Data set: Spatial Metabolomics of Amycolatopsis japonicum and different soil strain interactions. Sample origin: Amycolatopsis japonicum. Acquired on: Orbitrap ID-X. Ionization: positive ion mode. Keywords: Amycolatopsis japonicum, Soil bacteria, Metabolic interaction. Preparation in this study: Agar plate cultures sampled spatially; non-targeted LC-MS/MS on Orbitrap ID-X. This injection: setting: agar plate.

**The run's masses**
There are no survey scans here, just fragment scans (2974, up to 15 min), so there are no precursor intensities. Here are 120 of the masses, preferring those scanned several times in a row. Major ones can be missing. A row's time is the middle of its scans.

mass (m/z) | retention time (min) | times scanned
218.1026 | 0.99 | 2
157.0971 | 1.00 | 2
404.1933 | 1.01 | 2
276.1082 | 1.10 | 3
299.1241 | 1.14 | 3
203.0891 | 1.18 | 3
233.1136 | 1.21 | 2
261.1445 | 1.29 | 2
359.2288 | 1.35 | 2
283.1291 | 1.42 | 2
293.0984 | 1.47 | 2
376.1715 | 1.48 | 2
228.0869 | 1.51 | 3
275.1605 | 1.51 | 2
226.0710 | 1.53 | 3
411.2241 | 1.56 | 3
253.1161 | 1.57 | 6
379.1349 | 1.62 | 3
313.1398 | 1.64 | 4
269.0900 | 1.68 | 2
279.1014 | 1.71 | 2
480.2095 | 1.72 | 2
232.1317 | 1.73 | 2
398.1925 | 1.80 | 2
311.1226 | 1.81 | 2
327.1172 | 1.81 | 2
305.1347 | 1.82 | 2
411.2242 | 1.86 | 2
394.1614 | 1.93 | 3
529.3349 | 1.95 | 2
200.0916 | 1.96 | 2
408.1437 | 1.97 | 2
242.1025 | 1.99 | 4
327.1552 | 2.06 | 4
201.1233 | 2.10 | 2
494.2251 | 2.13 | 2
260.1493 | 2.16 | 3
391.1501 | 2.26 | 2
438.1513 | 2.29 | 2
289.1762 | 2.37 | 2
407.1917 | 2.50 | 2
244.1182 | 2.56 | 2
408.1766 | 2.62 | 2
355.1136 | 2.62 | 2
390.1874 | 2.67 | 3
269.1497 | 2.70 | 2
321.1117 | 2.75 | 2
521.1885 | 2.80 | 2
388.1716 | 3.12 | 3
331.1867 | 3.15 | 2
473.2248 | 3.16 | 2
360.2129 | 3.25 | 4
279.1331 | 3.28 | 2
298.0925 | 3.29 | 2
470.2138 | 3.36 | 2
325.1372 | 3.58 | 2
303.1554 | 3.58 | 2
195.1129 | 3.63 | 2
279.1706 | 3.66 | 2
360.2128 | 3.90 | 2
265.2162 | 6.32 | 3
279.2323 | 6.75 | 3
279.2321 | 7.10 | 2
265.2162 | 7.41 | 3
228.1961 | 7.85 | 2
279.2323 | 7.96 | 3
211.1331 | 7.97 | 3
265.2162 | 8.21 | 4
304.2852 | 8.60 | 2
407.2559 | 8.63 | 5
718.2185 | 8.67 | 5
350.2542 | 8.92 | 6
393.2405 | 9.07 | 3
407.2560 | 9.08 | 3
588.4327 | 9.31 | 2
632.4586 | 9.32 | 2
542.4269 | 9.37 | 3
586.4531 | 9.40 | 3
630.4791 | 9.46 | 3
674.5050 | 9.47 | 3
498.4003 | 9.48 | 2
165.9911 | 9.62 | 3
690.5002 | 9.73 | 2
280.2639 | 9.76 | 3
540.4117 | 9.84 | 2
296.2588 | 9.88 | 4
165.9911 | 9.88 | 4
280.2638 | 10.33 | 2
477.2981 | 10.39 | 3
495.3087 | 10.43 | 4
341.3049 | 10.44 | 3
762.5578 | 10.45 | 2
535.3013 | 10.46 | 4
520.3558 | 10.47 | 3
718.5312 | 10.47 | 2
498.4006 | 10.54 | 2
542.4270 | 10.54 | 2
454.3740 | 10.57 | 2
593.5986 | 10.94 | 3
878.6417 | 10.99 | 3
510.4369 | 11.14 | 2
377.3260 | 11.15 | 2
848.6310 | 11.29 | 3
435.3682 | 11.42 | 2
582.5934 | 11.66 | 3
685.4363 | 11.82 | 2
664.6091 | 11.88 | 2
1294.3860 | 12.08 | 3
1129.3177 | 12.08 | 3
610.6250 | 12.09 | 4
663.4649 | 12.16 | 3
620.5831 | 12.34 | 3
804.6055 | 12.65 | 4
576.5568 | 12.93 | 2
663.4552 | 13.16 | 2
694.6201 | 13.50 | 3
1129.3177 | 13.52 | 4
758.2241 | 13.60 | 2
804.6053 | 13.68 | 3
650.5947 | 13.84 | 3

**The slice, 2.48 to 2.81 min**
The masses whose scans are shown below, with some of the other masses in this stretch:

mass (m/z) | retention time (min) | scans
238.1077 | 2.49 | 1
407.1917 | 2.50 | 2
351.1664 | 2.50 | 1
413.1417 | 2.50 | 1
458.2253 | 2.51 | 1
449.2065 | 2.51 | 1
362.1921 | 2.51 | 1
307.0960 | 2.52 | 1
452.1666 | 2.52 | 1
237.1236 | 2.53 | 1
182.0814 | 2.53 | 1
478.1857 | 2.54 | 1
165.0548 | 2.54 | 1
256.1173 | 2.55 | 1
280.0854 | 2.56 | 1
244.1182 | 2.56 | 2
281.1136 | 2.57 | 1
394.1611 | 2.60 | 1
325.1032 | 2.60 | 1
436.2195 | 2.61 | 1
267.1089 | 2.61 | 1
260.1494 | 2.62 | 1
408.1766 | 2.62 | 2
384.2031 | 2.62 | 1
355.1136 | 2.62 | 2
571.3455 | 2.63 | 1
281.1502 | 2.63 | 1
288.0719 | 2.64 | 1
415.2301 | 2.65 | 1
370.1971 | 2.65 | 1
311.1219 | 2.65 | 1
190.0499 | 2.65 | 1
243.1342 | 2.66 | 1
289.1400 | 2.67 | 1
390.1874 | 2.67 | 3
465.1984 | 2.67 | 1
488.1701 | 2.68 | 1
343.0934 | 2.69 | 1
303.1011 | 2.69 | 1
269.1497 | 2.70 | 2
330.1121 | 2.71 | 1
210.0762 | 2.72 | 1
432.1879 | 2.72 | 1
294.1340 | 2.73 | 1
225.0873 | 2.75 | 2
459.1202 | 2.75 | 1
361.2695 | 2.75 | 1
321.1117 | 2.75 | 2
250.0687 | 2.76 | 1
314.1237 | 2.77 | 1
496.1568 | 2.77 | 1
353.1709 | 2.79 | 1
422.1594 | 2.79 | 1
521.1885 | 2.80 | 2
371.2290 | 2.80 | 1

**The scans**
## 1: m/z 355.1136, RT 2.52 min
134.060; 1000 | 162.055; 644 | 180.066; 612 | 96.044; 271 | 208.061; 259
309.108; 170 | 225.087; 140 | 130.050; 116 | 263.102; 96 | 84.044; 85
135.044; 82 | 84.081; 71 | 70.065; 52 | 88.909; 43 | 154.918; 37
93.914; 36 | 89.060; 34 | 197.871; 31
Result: Fragment formulas: 309.108 C14H17N2O6+, 208.061 C10H10NO4+, 180.066 C9H10NO3+, 162.055 C9H8NO2+, 134.060 C8H8NO+, 96.044 C5H6NO+. Ion formula probably C15H19N2O8+.

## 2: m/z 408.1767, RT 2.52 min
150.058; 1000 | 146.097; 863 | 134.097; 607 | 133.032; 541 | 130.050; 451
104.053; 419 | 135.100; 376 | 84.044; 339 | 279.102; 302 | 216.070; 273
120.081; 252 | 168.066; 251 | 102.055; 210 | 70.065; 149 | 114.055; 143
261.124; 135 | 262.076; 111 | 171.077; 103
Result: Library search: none. Formula: undetermined. By mass alone: 146.097 C10H12N+, 134.097 C9H12N+, 130.050 C5H8NO3+, 120.081 C8H10N+, 84.044 C4H6NO+. Possible markers: 120.081 (phenylalanine immonium), 84.044 (glutamate or glutamine fragment).

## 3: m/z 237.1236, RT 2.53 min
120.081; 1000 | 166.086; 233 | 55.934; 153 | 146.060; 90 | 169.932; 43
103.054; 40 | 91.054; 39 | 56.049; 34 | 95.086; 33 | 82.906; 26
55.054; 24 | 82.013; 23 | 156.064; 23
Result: Fragment formulas: 166.086 C9H12NO2+, 146.060 C9H8NO+, 120.081 C8H10N+. Likely formula C12H16N2O3 ([M+H]+, ion C12H17N2O3+).
Structure candidates for C12H16N2O3 [M+H]+, most likely first: 2-(ethylcarbamoylamino)-3-phenylpropanoic acid, CCNC(=O)NC(Cc1ccccc1)C(=O)O, p=0.14 | Ala-phe, CC(N)C(=O)NC(Cc1ccccc1)C(=O)O, p=0.11 | beta-Ala-Phe, NCCC(=O)NC(Cc1ccccc1)C(=O)O, p=0.05 | something else, p=0.70

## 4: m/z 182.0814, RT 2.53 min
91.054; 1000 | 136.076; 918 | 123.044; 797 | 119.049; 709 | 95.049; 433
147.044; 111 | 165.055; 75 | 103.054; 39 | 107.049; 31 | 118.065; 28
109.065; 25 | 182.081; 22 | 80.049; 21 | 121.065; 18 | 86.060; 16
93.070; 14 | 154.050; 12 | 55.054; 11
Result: Fragments: 136.076 C8H10NO+, 91.054 C7H7+. C9H11NO3, seen as [M+H]+. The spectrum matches Tyrosine, NC(Cc1ccc(O)cc1)C(=O)O (MSI level 2).

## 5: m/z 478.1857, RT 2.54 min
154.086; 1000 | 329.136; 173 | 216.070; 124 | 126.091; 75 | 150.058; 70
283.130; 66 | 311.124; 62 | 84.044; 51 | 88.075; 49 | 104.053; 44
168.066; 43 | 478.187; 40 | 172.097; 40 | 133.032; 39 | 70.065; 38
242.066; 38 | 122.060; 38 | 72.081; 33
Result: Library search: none. Ranked ion formulas (unconfirmed): C19H32N3O9S+ 0.41. By mass alone: 154.086 C8H12NO2+, 126.091 C7H12NO+, 84.044 C4H6NO+.

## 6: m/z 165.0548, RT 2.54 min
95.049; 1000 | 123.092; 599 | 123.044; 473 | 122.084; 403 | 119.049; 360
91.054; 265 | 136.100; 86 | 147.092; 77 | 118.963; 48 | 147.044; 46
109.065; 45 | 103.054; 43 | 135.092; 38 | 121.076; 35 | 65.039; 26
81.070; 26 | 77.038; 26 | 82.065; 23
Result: Appears at about the same time as scan 4, and the two masses fit one molecule, C9H11NO3, as [M+H]+ there and [M+H-NH3]+ here. That would make the ion C9H9O3+.

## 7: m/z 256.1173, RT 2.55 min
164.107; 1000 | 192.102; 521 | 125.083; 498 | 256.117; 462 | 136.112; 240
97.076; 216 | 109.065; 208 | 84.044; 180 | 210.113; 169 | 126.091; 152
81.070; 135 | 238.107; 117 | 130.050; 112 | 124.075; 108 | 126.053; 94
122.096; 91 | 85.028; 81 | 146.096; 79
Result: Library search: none. Ranked ion formulas (unconfirmed): C12H18NO5+ 0.89. The first would be C12H17NO5 as [M+H]+. Assuming C12H18NO5+: assigned ions: 210.113 C11H16NO3+, 192.102 C11H14NO2+, 164.107 C10H14NO+, 136.112 C9H14N+, 109.065 C7H9O+, 84.044 C4H6NO+. Precursor loses H2O to 238.107, C5H8O4 to 124.075.

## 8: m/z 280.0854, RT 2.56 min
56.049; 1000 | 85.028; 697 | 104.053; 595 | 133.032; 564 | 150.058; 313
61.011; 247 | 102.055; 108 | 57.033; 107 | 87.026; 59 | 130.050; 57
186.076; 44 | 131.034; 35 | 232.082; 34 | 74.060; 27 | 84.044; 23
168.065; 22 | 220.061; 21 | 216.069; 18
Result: Fragment formulas: 104.053 C4H10NS+, 85.028 C4H5O2+, 56.049 C3H6N+. Likely formula C10H17NO6S ([M+H]+, ion C10H18NO6S+).
Structure candidates for C10H17NO6S [M+H]+, most likely first: CSCCC(NC(=O)CCC(O)C(=O)O)C(=O)O (in silico), p=0.20 | something else, p=0.80

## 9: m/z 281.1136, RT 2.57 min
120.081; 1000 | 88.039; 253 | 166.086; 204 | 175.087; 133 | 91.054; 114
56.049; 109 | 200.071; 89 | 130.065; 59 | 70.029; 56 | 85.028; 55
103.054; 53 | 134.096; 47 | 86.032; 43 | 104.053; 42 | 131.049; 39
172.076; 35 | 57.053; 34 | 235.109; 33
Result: Peaks explained: 120.081 C8H10N+, 88.039 C3H6NO2+. Level 2: Asp-Phe | C13H16N2O5 | [M+H]+ | C(N)(CC(=O)O)C(O)=NC(Cc1ccccc1)C(=O)O

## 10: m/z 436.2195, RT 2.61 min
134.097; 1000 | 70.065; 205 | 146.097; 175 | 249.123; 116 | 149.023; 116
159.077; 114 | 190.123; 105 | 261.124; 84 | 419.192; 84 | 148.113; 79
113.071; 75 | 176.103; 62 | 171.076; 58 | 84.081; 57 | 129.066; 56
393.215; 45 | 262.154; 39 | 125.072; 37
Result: Assigned ions: 134.097 C9H12N+, 70.065 C4H8N+. Ion formula probably C20H30N5O6+.

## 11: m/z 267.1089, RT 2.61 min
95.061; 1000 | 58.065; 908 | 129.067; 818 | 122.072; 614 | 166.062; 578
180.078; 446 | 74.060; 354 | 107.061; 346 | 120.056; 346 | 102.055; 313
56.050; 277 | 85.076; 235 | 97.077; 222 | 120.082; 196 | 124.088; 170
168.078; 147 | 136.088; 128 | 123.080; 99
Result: Assigned product ions: 129.067 C5H9N2O2+, 122.072 C6H8N3+, 107.061 C6H7N2+, 95.061 C5H7N2+, 74.060 C3H8NO+, 58.065 C3H8N+. Likely formula C11H14N4O4 ([M+H]+, ion C11H15N4O4+).

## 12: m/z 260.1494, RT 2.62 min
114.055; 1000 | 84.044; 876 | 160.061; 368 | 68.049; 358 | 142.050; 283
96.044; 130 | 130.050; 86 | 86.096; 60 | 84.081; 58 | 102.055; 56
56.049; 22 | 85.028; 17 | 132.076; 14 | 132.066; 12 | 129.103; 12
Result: Fragments: 160.061 C6H10NO4+, 142.050 C6H8NO3+, 114.055 C5H8NO2+, 96.044 C5H6NO+, 84.044 C4H6NO+, 68.049 C4H6N+. Likely formula C12H21NO5 ([M+H]+, ion C12H22NO5+).

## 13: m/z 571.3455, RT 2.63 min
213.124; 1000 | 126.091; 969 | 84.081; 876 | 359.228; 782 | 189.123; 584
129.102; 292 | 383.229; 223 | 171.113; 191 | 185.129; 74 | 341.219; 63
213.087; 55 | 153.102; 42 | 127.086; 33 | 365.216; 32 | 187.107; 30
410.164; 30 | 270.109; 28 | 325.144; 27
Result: Fragments: 359.228 C16H31N4O5+, 213.124 C10H17N2O3+, 126.091 C7H12NO+, 84.081 C5H10N+. Likely formula C26H46N6O8 ([M+H]+, ion C26H47N6O8+).
Structure candidates for C26H46N6O8 [M+H]+, most likely first: CC(=O)NCCCCC(NC(=O)C(CCCCNC(C)=O)NC(=O)C(CCCCNC(C)=O)NC(C)=O)C(=O)O, p=0.49 | 2,6-bis(2,6-diacetamidohexanoylamino)hexanoic acid, CC(=O)NCCCCC(NC(C)=O)C(=O)NCCCCC(NC(=O)C(CCCCNC(C)=O)NC(C)=O)C(=O)O, p=0.06 | something else, p=0.45

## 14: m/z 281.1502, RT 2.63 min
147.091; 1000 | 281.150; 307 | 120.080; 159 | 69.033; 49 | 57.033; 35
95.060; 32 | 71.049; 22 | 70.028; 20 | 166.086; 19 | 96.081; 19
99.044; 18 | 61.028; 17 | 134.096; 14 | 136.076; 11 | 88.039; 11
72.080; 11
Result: Assigned ions: 147.091 C9H11N2+, 120.080 C8H10N+. Ion formula probably C14H21N2O4+.

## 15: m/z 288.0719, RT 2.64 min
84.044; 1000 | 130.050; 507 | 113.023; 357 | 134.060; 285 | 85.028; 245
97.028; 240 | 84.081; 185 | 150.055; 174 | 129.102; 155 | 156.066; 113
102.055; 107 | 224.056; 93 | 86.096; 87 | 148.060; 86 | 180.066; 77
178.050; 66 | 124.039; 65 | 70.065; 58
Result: Fragments: 130.050 C5H8NO3+, 84.044 C4H6NO+. Ion formula probably C11H14NO8+.

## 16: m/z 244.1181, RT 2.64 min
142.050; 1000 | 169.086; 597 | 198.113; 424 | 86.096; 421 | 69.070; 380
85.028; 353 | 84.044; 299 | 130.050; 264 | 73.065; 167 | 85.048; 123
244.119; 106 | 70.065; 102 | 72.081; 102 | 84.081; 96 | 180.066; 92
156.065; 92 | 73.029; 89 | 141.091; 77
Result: Peaks explained: 198.113 C10H16NO3+, 169.086 C9H13O3+, 142.050 C6H8NO3+, 86.096 C5H12N+, 85.028 C4H5O2+, 69.070 C5H9+. Likely formula C11H17NO5 ([M+H]+, ion C11H18NO5+). Class: Carboxylic acids and derivatives.
Structure candidates for C11H17NO5 [M+H]+, most likely first: CC(C)CC(C(=O)O)N1CC(C(=O)O)CC1=O, p=0.37 | CCC(C)C(C(=O)O)N1CC(C(=O)O)CC1=O, p=0.05 | something else, p=0.58

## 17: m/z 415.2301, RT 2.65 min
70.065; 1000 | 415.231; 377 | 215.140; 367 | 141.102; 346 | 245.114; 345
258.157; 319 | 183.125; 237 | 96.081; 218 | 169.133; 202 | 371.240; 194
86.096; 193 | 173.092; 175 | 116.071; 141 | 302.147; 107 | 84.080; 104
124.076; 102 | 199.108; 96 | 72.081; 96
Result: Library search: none. Formula: undetermined. Precursor loses CO2 to 371.240. By mass alone: 169.133 C9H17N2O+, 141.102 C7H13N2O+, 96.081 C6H10N+, 86.096 C5H12N+, 70.065 C4H8N+. Possible markers: 86.096 (leucine or isoleucine immonium), 70.065 (proline immonium).

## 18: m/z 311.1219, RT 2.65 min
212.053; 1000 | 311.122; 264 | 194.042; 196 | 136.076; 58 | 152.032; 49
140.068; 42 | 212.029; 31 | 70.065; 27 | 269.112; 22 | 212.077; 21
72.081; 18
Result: Fragments: 212.053 C7H11NNaO5+, 194.042 C7H9NNaO4+, 152.032 C5H7NNaO3+, 140.068 C5H11NNaO2+, 136.076 C8H10NO+. Likely formula C12H20N2O6 ([M+Na]+, ion C12H20N2NaO6+).
Structure candidates for C12H20N2O6 [M+Na]+, most likely first: CC(=O)NC(CCC(=O)NC(C(=O)O)C(C)C)C(=O)O (in silico), p=0.19 | CCCC(NC(=O)CCC(NC(C)=O)C(=O)O)C(=O)O, p=0.08 | something else, p=0.73

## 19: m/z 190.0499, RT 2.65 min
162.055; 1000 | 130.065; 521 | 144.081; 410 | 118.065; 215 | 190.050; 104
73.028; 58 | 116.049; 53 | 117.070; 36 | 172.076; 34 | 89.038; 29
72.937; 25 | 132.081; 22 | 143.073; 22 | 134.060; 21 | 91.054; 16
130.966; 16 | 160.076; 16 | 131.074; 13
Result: Fragments: 162.055 C9H8NO2+, 118.065 C8H8N+, 116.049 C8H6N+. Likely formula C10H7NO3 ([M+H]+, ion C10H8NO3+).
Structure candidates for C10H7NO3 [M+H]+, most likely first: Kynurenic acid, O=C(O)c1cc(=O)c2ccccc2[nH]1, p=0.33 | 8-hydroxy-2-quinolinecarboxylic acid, O=C(O)c1ccc2cccc(O)c2n1, p=0.09 | 1-oxo-1,2-dihydroisoquinoline-3-carboxylic acid, O=C(O)c1cc2ccccc2c(O)n1, p=0.04 | something else, p=0.54

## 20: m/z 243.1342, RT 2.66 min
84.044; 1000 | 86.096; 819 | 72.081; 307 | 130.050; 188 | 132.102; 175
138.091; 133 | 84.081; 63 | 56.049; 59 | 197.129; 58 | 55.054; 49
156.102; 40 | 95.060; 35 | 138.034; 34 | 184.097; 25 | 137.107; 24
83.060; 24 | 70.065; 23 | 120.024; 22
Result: Assigned product ions: 86.096 C5H12N+, 84.044 C4H6NO+. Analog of Pro-ile (CCC(C)C(NC(=O)C1CCCN1)C(=O)O); mass difference +13.9793, +O -H2. Formula C11H18N2O4, [M+H]+. Probably CH2 oxidized to a carbonyl; the site is not known. The scaffold is a hypothesis.

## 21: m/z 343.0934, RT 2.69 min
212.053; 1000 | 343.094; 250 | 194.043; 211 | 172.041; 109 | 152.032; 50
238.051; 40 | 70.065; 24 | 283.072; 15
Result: Fragments: 212.053 C7H11NNaO5+, 194.043 C7H9NNaO4+, 172.041 C5H11NNaO2S+, 152.032 C5H7NNaO3+. Likely formula C12H20N2O6S ([M+Na]+, ion C12H20N2NaO6S+).
Structure candidates for C12H20N2O6S [M+Na]+, most likely first: CSCCC(NC(=O)CCC(NC(C)=O)C(=O)O)C(=O)O (in silico), p=0.20 | CSCCC(NC(=O)C(CCC(=O)O)NC(C)=O)C(=O)O (in silico), p=0.03 | something else, p=0.77

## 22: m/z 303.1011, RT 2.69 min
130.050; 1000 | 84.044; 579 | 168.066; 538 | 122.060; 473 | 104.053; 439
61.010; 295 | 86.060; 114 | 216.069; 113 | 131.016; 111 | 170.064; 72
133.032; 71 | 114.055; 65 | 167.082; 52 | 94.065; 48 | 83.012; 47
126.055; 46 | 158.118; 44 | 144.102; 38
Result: Assigned product ions: 130.050 C5H8NO3+, 84.044 C4H6NO+. Composition C12H19N2O5S+; not identified further.

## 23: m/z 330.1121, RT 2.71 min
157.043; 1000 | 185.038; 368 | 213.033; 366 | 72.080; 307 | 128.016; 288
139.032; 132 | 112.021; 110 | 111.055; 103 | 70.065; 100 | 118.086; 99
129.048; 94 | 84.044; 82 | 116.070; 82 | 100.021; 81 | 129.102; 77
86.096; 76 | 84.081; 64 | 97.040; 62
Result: Fragment formulas: 213.033 C8H9N2O3S+, 185.038 C7H9N2O2S+, 157.043 C6H9N2OS+, 72.080 C4H10N+. Composition C13H20N3O5S+; not identified further.

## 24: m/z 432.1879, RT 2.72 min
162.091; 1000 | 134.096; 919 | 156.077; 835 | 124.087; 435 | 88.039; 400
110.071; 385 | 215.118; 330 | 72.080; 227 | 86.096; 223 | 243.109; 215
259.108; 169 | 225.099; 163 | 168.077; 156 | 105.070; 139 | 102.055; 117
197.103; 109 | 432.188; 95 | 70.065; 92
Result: Likely formula C20H25N5O6 ([M+H]+, ion C20H26N5O6+).

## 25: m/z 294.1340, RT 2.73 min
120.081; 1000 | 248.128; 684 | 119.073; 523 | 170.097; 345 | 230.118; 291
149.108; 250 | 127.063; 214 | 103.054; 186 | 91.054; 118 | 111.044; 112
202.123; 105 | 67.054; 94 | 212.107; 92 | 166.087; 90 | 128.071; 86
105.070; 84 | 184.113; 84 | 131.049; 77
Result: Peaks explained: 248.128 C14H18NO3+, 170.097 C12H12N+, 120.081 C8H10N+. Likely formula C15H19NO5 ([M+H]+, ion C15H20NO5+).

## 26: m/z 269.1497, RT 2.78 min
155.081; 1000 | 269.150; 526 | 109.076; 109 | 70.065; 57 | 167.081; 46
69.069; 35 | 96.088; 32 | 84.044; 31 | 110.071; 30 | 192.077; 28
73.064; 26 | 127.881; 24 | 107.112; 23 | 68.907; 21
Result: Fragment formulas: 167.081 C8H11N2O2+, 155.081 C7H11N2O2+, 109.076 C6H9N2+, 70.065 C4H8N+. Ion formula probably C13H21N2O4+.

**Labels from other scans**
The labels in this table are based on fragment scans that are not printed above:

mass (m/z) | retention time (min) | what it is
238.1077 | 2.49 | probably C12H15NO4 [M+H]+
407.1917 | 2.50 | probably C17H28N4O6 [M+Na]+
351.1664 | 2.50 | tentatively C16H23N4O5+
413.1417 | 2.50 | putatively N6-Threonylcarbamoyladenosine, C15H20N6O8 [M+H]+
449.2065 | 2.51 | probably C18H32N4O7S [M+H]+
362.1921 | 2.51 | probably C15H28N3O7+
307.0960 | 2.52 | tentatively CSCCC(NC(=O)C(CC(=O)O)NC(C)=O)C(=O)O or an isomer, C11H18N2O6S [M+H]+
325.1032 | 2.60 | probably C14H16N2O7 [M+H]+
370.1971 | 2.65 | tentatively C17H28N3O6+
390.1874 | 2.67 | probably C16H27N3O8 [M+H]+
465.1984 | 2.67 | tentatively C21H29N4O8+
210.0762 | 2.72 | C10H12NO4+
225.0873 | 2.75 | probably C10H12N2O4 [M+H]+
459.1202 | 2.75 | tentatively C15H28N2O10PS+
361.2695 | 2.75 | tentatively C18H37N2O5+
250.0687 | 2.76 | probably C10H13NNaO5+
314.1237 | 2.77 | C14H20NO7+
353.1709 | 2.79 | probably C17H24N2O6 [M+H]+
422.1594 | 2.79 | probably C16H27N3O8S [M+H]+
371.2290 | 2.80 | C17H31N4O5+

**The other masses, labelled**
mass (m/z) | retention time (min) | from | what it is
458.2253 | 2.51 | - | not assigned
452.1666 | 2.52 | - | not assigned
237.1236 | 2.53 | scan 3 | probably C12H16N2O3 [M+H]+
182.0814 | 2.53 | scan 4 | putatively Tyrosine, C9H11NO3 [M+H]+
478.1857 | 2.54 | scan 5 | not assigned
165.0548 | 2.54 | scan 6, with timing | probably [M+H-NH3]+ of the molecule that gives 182.0814 (putatively Tyrosine)
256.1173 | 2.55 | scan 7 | not assigned
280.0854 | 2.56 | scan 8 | probably C10H17NO6S [M+H]+
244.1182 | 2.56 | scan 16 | probably C11H17NO5 [M+H]+
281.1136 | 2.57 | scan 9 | putatively Asp-Phe, C13H16N2O5 [M+H]+
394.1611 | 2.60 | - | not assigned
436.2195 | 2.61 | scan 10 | tentatively C20H30N5O6+
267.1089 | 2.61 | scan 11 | probably C11H14N4O4 [M+H]+
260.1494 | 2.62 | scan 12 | probably C12H21NO5 [M+H]+
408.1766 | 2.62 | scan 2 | not assigned
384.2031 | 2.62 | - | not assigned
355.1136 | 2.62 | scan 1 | tentatively C15H19N2O8+
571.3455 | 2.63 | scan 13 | probably C26H46N6O8 [M+H]+
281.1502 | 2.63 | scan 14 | tentatively C14H21N2O4+
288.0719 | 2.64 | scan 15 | tentatively C11H14NO8+
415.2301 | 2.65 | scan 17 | not assigned
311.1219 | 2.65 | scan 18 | probably C12H20N2O6 [M+Na]+
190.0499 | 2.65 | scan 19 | probably C10H7NO3 [M+H]+
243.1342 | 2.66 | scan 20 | probably C11H18N2O4 [M+H]+
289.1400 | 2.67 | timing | probably [M+H]+ of the molecule that gives 311.1219 (C12H20N2O6)
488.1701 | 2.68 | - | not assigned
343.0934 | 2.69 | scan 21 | probably C12H20N2O6S [M+Na]+
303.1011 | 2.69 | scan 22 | C12H19N2O5S+
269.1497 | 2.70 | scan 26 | tentatively C13H21N2O4+
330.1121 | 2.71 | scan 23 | C13H20N3O5S+
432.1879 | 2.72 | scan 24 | probably C20H25N5O6 [M+H]+
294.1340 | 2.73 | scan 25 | probably C15H19NO5 [M+H]+
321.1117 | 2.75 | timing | probably [M+H]+ of the molecule that gives 343.0934 (C12H20N2O6S)
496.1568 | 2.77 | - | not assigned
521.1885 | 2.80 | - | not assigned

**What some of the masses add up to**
- At 2.53 min, 2 masses probably come from one molecule, putatively Tyrosine (C9H11NO3): 182.0814 [M+H]+ and 165.0548 [M+H-NH3]+.
- At 2.65 min, 2 masses probably come from one molecule, C12H20N2O6: 311.1219 [M+Na]+ and 289.1400 [M+H]+.
- At 2.69 min, 2 masses probably come from one molecule, C12H20N2O6S: 343.0934 [M+Na]+ and 321.1117 [M+H]+.